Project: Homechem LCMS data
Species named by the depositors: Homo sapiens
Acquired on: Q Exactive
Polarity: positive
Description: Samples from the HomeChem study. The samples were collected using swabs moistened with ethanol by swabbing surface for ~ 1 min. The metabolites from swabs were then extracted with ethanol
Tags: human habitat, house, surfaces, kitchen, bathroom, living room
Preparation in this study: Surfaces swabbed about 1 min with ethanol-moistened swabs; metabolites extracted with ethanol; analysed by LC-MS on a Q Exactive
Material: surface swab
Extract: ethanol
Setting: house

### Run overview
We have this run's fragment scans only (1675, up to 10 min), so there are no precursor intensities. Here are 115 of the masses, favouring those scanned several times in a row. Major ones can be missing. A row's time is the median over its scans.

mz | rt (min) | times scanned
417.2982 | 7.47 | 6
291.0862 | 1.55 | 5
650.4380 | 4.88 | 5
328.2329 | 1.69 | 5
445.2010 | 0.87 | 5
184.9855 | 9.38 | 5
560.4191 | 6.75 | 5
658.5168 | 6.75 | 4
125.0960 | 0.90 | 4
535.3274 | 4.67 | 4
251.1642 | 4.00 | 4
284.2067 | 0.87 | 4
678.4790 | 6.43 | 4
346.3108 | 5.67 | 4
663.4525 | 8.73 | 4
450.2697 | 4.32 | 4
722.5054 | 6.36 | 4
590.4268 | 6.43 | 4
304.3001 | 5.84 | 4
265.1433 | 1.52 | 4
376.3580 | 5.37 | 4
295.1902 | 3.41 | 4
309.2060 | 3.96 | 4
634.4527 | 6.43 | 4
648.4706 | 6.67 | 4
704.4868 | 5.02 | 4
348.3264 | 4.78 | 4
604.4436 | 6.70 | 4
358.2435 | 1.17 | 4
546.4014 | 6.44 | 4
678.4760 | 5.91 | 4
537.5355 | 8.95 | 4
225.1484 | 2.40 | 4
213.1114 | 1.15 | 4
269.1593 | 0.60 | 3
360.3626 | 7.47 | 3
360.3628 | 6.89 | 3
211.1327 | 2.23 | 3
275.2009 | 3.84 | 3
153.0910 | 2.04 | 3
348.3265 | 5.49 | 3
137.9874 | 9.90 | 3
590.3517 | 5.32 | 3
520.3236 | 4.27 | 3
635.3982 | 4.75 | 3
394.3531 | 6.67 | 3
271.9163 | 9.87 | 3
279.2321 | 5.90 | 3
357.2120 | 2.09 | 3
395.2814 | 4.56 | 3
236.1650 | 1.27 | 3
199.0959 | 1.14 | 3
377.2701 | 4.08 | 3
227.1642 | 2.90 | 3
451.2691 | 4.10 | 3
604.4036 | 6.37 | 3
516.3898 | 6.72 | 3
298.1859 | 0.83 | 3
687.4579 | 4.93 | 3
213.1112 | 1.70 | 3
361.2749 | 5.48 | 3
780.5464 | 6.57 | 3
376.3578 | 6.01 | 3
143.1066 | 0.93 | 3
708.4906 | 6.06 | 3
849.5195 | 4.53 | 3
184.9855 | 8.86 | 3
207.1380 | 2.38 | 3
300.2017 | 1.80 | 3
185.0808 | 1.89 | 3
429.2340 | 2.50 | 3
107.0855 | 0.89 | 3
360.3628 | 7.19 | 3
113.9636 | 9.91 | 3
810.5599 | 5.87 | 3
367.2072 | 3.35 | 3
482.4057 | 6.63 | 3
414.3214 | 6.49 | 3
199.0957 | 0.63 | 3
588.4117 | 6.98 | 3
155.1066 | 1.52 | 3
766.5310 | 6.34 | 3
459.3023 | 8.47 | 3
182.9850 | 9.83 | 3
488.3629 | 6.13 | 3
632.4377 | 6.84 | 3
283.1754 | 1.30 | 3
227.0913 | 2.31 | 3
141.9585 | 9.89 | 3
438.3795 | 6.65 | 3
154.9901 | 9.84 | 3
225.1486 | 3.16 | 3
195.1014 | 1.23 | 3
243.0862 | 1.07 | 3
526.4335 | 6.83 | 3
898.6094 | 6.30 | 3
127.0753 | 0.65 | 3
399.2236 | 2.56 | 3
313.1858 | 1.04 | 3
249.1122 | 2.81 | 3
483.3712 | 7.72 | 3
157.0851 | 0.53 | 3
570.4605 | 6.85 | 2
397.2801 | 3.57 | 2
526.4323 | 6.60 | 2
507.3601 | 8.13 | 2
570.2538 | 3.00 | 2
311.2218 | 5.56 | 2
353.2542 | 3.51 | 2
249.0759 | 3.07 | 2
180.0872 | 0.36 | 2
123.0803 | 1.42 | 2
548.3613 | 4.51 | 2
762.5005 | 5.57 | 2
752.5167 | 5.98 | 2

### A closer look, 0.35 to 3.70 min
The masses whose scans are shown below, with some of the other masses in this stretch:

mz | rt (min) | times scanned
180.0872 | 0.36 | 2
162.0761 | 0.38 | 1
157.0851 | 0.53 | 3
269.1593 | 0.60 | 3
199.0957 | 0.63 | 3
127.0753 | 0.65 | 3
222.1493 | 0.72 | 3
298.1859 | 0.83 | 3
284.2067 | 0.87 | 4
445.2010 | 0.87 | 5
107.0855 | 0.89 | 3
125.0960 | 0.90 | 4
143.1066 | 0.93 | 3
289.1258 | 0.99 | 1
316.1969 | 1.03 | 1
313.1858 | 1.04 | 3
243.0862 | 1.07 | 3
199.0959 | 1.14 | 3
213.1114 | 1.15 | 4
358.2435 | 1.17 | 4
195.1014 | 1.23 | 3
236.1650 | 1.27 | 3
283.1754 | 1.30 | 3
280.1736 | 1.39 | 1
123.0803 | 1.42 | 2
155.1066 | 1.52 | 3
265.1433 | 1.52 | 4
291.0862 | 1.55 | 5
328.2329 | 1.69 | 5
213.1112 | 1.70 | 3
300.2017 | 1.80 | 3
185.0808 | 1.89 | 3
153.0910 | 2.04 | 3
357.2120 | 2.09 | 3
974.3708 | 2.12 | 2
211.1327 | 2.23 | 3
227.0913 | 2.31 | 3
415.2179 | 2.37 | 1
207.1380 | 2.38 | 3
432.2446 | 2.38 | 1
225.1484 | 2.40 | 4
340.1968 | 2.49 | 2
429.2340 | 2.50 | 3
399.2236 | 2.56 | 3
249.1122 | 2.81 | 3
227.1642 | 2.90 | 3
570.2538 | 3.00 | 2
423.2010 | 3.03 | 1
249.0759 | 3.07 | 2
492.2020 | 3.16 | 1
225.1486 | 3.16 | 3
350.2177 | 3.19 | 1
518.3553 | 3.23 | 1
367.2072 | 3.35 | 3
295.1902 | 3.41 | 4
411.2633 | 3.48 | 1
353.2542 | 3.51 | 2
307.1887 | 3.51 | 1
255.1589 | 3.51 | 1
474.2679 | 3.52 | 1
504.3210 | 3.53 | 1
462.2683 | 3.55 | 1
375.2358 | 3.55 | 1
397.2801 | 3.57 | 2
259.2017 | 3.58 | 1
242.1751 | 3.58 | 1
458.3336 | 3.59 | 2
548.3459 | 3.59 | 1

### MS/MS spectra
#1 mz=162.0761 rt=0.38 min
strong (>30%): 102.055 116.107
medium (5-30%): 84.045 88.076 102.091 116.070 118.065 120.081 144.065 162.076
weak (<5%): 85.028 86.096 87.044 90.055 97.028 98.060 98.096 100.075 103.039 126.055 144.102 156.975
Composition C6H12NO4+; not identified further. Estimated probability 1.00.
Peak formulas, by exact mass:
- 84.045 = C4H6NO+ (C2H6O3 lost)
- 88.076 = C4H10NO+ (C2H2O3 lost)
- 90.055 = C3H8NO2+ (C3H4O2 lost)
- 98.060 = C5H8NO+ (CH2O2 + H2O lost)
- 102.055 = C4H8NO2+ (C2H4O2 lost)
- 103.039 = C4H7O3+ (C2H5NO lost)
- 116.070 = C5H10NO2+ (CH2O2 lost)
- 144.065 = C6H10NO3+ (H2O lost)
- 162.076 = C6H12NO4+ precursor

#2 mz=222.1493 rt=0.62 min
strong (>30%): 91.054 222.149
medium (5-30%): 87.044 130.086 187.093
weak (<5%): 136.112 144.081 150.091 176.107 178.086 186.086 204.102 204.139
Composition C13H20NO2+; not identified further. Estimated probability 1.00.
Peak formulas, by exact mass:
- 87.044 = C4H7O2+
- 91.054 = C7H7+
- 130.086 = C6H12NO2+ (C7H8 lost)
- 136.112 = C9H14N+ (C4H6O2 lost)
- 222.149 = C13H20NO2+ precursor

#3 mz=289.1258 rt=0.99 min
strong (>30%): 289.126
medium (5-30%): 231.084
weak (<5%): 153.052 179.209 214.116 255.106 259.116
Tentative composition C11H22NaO7+. Another ion of the same compound would help confirm this. Estimated probability 0.56.
Peak formulas, by exact mass:
- 153.052 = C6H10NaO3+
- 231.084 = C8H16NaO6+ (C3H6O lost)
- 259.116 = C10H20NaO6+ (CH2O lost)
- 289.126 = C11H22NaO7+ precursor

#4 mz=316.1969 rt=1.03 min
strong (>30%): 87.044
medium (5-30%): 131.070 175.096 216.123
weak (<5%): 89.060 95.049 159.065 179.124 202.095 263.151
Composition C12H30NO8+; not identified further. Another ion of the same compound would help confirm this. Estimated probability 0.92.
Peak formulas, by exact mass:
- 87.044 = C4H7O2+
- 89.060 = C4H9O2+
- 131.070 = C6H11O3+
- 159.065 = C7H11O4+
- 216.123 = C10H18NO4+

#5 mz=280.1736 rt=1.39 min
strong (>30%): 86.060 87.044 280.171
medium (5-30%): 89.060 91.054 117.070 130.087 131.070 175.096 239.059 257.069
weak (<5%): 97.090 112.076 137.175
Low-mass fragments fit 117.070 C9H9+, 91.054 C7H7+, 89.060 C4H9O2+, 87.044 C4H7O2+, 86.060 C4H8NO+. Possible markers: 89.060 (polyethylene glycol unit).

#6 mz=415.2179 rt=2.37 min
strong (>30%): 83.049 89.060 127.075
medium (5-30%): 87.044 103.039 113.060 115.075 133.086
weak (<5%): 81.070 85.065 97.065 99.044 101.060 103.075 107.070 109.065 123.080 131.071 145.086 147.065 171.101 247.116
Tentative composition C17H35O11+. Another ion of the same compound would help confirm this. Estimated probability 0.60.
Peak formulas, by exact mass:
- 83.049 = C5H7O+
- 87.044 = C4H7O2+
- 89.060 = C4H9O2+
- 101.060 = C5H9O2+
- 103.039 = C4H7O3+
- 113.060 = C6H9O2+
- 115.075 = C6H11O2+
- 127.075 = C7H11O2+
- 133.086 = C6H13O3+

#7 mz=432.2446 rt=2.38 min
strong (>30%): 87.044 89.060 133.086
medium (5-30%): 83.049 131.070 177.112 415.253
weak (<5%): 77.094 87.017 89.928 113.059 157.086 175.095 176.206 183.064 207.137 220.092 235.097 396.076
Tentative composition C17H38NO11+. Estimated probability 0.69.
Peak formulas, by exact mass:
- 83.049 = C5H7O+
- 87.044 = C4H7O2+
- 89.060 = C4H9O2+
- 113.059 = C6H9O2+
- 131.070 = C6H11O3+
- 133.086 = C6H13O3+
- 177.112 = C8H17O4+
Candidates for C17H34O11 [M+NH4]+, with the chance of each:
- 0.49 O=C(O)OCCOCCOCCOCCOCCOCCOCCOCCO
- 0.51 none of these

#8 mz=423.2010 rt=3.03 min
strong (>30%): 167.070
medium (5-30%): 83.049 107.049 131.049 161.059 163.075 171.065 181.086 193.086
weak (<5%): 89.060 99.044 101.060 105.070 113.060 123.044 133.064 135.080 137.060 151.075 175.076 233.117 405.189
Composition C22H31O8+; not identified further. Estimated probability 1.00. Class: Dibenzylbutane lignans.
Peak formulas, by exact mass:
- 83.049 = C5H7O+
- 89.060 = C4H9O2+
- 99.044 = C5H7O2+
- 107.049 = C7H7O+
- 131.049 = C9H7O+
- 135.080 = C9H11O+
- 137.060 = C8H9O2+
- 151.075 = C9H11O2+
- 161.059 = C10H9O2+
- 163.075 = C10H11O2+
- 167.070 = C9H11O3+
- 171.065 = C8H11O4+
- 181.086 = C10H13O3+
- 193.086 = C11H13O3+

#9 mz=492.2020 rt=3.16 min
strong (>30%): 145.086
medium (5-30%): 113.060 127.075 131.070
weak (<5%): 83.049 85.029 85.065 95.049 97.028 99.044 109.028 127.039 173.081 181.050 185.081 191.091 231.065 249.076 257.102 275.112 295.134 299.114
Tentative formulas, best first: C28H30NO7+, score 0.84. Under C28H30NO7+: assigned product ions: 145.086 C7H13O3+, 131.070 C6H11O3+, 127.075 C7H11O2+, 113.060 C6H9O2+.

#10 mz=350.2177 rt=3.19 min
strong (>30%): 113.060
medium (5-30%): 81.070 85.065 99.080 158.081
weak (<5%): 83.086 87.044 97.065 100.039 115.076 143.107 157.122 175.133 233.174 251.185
The ion is best explained as C16H32NO7+.
Peak formulas, by exact mass:
- 81.070 = C6H9+
- 85.065 = C5H9O+
- 99.080 = C6H11O+
- 113.060 = C6H9O2+
- 158.081 = C7H12NO3+

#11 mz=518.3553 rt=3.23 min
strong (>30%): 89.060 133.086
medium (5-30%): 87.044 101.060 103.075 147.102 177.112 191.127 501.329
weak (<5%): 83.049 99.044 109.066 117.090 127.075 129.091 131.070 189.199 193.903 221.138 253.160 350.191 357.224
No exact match. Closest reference: undecaethylene glycol, OCCOCCOCCOCCOCCOCCOCCOCCOCCOCCOCCO ([M+NH4]+ 520.3328), shifted by -1.9793 (+CH2 -O). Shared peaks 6, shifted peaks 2. Formula C23H48O11, [M+NH4]+. The formula is firmer than the structure.
Peak formulas, by exact mass:
- 87.044 = C4H7O2+
- 89.060 = C4H9O2+
- 129.091 = C7H13O2+
- 131.070 = C6H11O3+
- 133.086 = C6H13O3+
- 177.112 = C8H17O4+
- 221.138 = C10H21O5+
- 501.329 = C23H49O11+ (NH3 lost)

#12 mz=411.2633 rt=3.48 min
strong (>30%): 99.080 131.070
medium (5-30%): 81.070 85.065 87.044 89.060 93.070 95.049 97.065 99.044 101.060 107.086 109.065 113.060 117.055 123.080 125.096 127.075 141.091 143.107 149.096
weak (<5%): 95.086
Tentative formulas, best first: C25H35N2O3+, score 0.42. Low-mass fragments fit 149.096 C10H13O+, 143.107 C8H15O2+, 141.091 C8H13O2+, 131.070 C6H11O3+, 127.075 C7H11O2+, 125.096 C8H13O+, 123.080 C8H11O+, 117.055 C5H9O3+, 113.060 C6H9O2+, 109.065 C7H9O+, 107.086 C8H11+, 101.060 C5H9O2+, 99.080 C6H11O+, 99.044 C5H7O2+, 97.065 C6H9O+, 95.049 C6H7O+, 93.070 C7H9+, 89.060 C4H9O2+, 87.044 C4H7O2+, 85.065 C5H9O+, 81.070 C6H9+. Possible markers: 89.060 (polyethylene glycol unit).

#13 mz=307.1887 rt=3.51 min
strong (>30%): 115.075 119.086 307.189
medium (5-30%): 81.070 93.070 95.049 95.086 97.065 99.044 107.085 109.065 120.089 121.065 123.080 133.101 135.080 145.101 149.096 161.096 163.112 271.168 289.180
Precursor loses 2 H2O to 271.168. Low-mass fragments fit 149.096 C10H13O+, 145.101 C11H13+, 135.080 C9H11O+, 123.080 C8H11O+, 121.065 C8H9O+, 119.086 C9H11+, 115.075 C6H11O2+, 109.065 C7H9O+, 107.085 C8H11+, 99.044 C5H7O2+, 97.065 C6H9O+, 95.086 C7H11+, 95.049 C6H7O+, 93.070 C7H9+, 81.070 C6H9+.

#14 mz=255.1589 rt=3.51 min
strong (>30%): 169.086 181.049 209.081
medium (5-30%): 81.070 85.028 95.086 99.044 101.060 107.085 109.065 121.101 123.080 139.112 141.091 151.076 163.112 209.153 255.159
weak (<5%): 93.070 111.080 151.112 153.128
C14H23O4+; most likely C14H22O4 as [M+H]+. No structure assigned. Some main peaks are unassigned, so the spectrum may be mixed.

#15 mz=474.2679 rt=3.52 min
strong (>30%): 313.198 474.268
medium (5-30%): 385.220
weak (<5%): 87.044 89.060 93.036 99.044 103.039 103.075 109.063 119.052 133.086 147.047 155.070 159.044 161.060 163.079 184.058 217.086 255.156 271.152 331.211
Low-mass fragments fit 103.039 C4H7O3+, 89.060 C4H9O2+.

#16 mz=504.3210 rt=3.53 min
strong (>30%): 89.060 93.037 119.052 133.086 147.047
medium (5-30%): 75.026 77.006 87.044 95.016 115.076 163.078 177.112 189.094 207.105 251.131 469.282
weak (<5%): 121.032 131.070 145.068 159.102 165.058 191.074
Low-mass fragments fit 133.086 C6H13O3+, 115.076 C6H11O2+, 89.060 C4H9O2+, 87.044 C4H7O2+. Possible markers: 133.086 (polyethylene glycol unit), 89.060 (polyethylene glycol unit).

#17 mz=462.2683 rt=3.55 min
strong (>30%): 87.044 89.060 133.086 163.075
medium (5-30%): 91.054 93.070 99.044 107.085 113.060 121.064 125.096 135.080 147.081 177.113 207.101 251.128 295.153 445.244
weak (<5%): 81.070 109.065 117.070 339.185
C22H40NO9+; most likely C22H36O9 as [M+NH4]+. No structure assigned. Estimated probability 0.98.
Peak formulas, by exact mass:
- 81.070 = C6H9+
- 87.044 = C4H7O2+
- 89.060 = C4H9O2+
- 91.054 = C7H7+
- 93.070 = C7H9+
- 99.044 = C5H7O2+
- 107.085 = C8H11+
- 109.065 = C7H9O+
- 113.060 = C6H9O2+
- 117.070 = C9H9+
- 121.064 = C8H9O+
- 125.096 = C8H13O+
- 133.086 = C6H13O3+
- 135.080 = C9H11O+
- 147.081 = C10H11O+
- 163.075 = C10H11O2+
- 177.113 = C8H17O4+
- 207.101 = C12H15O3+
- 251.128 = C14H19O4+
- 445.244 = C22H37O9+ (NH3 lost)

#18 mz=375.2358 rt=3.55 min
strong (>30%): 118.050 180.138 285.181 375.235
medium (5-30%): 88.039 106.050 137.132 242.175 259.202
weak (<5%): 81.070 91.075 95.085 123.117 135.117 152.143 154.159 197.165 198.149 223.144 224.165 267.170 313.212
Tentative composition C17H36NaO7+. Another ion of the same compound would help confirm this.

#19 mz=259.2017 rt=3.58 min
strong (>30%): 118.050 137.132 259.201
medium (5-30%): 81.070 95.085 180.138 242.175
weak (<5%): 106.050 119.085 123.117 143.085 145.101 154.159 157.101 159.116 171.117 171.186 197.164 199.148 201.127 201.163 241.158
Composition C13H27N2O3+; not identified further. A better scan would help confirm this. Estimated probability 0.98.
Peak formulas, by exact mass:
- 81.070 = C6H9+
- 95.085 = C7H11+
- 106.050 = C3H8NO3+
- 118.050 = C4H8NO3+
- 123.117 = C9H15+
- 137.132 = C10H17+
- 145.101 = C11H13+
- 154.159 = C10H20N+
- 159.116 = C12H15+
- 171.186 = C10H23N2+ (C3H4O3 lost)
- 180.138 = C11H18NO+
- 242.175 = C13H24NO3+ (NH3 lost)
- 259.201 = C13H27N2O3+ precursor

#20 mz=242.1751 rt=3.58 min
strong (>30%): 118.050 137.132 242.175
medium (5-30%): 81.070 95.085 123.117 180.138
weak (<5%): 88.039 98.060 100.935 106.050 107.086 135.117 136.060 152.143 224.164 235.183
Composition C13H24NO3+; not identified further. Estimated probability 1.00.
Peak formulas, by exact mass:
- 81.070 = C6H9+
- 95.085 = C7H11+
- 118.050 = C4H8NO3+
- 123.117 = C9H15+
- 137.132 = C10H17+
- 180.138 = C11H18NO+ (C2H6O2 lost)
- 242.175 = C13H24NO3+ precursor

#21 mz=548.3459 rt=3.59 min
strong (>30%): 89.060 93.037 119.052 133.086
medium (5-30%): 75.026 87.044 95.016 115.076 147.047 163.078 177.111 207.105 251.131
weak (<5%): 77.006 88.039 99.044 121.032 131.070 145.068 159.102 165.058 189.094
Low-mass fragments fit 133.086 C6H13O3+, 115.076 C6H11O2+, 89.060 C4H9O2+, 87.044 C4H7O2+. Possible markers: 133.086 (polyethylene glycol unit), 89.060 (polyethylene glycol unit).

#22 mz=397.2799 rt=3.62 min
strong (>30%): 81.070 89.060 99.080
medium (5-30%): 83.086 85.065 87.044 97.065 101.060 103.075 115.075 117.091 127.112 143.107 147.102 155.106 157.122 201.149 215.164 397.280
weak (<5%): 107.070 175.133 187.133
C19H41O8+; most likely C19H40O8 as [M+H]+. No structure assigned. A better scan would help confirm this. Estimated probability 0.80.
Peak formulas, by exact mass:
- 81.070 = C6H9+
- 83.086 = C6H11+
- 85.065 = C5H9O+
- 87.044 = C4H7O2+
- 89.060 = C4H9O2+
- 97.065 = C6H9O+
- 99.080 = C6H11O+
- 101.060 = C5H9O2+
- 103.075 = C5H11O2+
- 107.070 = C4H11O3+
- 115.075 = C6H11O2+
- 117.091 = C6H13O2+
- 127.112 = C8H15O+
- 143.107 = C8H15O2+
- 147.102 = C7H15O3+
- 155.106 = C9H15O2+
- 157.122 = C9H17O2+
- 175.133 = C9H19O3+
- 187.133 = C10H19O3+
- 201.149 = C11H21O3+
- 215.164 = C12H23O3+
- 397.280 = C19H41O8+ precursor
Candidates for C19H40O8 [M+H]+, with the chance of each:
- 0.05 CC(CO)OCC(C)OCC(C)OCC(C)OCC(C)OCCOCCO (in silico)
- 0.05 COCC(O)COC(C)COC(C)COC(C)COC(C)COC(C)CO
- 0.90 none of these

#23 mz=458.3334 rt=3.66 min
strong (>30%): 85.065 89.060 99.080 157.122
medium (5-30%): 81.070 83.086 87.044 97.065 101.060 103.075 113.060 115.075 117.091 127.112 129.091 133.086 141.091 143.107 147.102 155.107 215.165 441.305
C21H48NO9+; most likely C21H44O9 as [M+NH4]+. No structure assigned. Estimated probability 0.81. Class: Organooxygen compounds. A better scan would help confirm this.
Peak formulas, by exact mass:
- 81.070 = C6H9+
- 83.086 = C6H11+
- 85.065 = C5H9O+
- 87.044 = C4H7O2+
- 89.060 = C4H9O2+
- 97.065 = C6H9O+
- 99.080 = C6H11O+
- 101.060 = C5H9O2+
- 103.075 = C5H11O2+
- 113.060 = C6H9O2+
- 115.075 = C6H11O2+
- 117.091 = C6H13O2+
- 127.112 = C8H15O+
- 129.091 = C7H13O2+
- 133.086 = C6H13O3+
- 141.091 = C8H13O2+
- 143.107 = C8H15O2+
- 147.102 = C7H15O3+
- 155.107 = C9H15O2+
- 157.122 = C9H17O2+
- 215.165 = C12H23O3+
- 441.305 = C21H45O9+ (NH3 lost)

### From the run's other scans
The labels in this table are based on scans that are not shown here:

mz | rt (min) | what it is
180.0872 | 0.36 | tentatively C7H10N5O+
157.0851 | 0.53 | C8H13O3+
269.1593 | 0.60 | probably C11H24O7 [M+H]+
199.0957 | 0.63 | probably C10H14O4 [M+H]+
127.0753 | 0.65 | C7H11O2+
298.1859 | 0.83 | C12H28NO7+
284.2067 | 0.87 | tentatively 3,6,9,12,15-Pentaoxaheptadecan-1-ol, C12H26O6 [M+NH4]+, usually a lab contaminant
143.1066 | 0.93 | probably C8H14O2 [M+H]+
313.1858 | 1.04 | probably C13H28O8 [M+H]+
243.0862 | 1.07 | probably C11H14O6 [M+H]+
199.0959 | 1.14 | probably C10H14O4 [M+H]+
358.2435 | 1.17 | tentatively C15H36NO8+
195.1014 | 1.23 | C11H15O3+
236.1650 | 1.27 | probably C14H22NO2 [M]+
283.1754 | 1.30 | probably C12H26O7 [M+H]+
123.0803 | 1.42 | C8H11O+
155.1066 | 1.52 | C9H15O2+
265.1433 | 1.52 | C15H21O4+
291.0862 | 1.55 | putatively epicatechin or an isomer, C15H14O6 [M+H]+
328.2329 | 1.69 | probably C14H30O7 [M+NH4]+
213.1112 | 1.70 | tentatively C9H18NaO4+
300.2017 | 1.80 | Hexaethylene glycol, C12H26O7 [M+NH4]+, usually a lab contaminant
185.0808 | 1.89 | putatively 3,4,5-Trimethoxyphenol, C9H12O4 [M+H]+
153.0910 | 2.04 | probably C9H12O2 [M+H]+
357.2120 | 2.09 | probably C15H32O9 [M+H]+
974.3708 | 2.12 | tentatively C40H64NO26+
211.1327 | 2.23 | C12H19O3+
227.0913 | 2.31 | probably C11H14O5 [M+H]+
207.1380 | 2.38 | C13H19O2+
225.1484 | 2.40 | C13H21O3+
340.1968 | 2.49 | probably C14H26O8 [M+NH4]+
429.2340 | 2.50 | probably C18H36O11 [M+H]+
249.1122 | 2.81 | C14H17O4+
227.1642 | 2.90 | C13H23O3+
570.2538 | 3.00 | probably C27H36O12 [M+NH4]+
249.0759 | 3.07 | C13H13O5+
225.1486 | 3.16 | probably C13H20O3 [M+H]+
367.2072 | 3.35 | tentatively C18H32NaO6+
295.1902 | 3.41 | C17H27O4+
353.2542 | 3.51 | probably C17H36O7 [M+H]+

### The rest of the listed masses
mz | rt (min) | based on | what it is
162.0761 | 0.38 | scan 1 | C6H12NO4+
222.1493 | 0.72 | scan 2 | C13H20NO2+
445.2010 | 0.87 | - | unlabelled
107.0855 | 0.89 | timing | probably [M+H-2H2O]+ of the molecule that gives 143.1066 (C8H14O2)
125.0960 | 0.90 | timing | probably [M+H-H2O]+ of the molecule that gives 143.1066 (C8H14O2)
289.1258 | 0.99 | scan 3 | tentatively C11H22NaO7+
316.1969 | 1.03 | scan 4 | probably C12H30NO8+
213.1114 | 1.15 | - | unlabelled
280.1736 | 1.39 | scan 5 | unlabelled
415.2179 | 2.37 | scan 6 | tentatively C17H35O11+
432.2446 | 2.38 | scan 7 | tentatively C17H38NO11+
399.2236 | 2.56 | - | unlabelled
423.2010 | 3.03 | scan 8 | C22H31O8+
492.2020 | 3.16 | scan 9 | unlabelled
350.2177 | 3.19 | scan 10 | C16H32NO7+
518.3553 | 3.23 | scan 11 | probably C23H48O11 [M+NH4]+
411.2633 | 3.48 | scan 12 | unlabelled
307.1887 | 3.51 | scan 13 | unlabelled
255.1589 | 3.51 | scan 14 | probably C14H22O4 [M+H]+ (the spectrum may be mixed)
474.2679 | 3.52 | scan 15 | unlabelled
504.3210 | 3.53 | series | probably a PEG-type polymer or detergent, in a series with steps of C2H4O
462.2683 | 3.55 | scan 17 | probably C22H36O9 [M+NH4]+
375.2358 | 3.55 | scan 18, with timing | probably [M+Na]+ of the molecule that gives 353.2542 (C17H36O7)
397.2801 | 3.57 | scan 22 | probably C19H40O8 [M+H]+
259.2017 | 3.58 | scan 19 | probably C13H27N2O3+
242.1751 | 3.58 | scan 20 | C13H24NO3+
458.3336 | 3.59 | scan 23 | probably C21H44O9 [M+NH4]+
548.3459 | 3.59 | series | probably a PEG-type polymer or detergent, in a series with steps of C2H4O

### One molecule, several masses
- At 0.93 min, 3 masses probably come from one molecule, C8H14O2: 143.1066 [M+H]+, 125.0960 [M+H-H2O]+ and 107.0855 [M+H-2H2O]+.
- At 3.51 min, 2 masses probably come from one molecule, C17H36O7: 353.2542 [M+H]+ and 375.2358 [M+Na]+.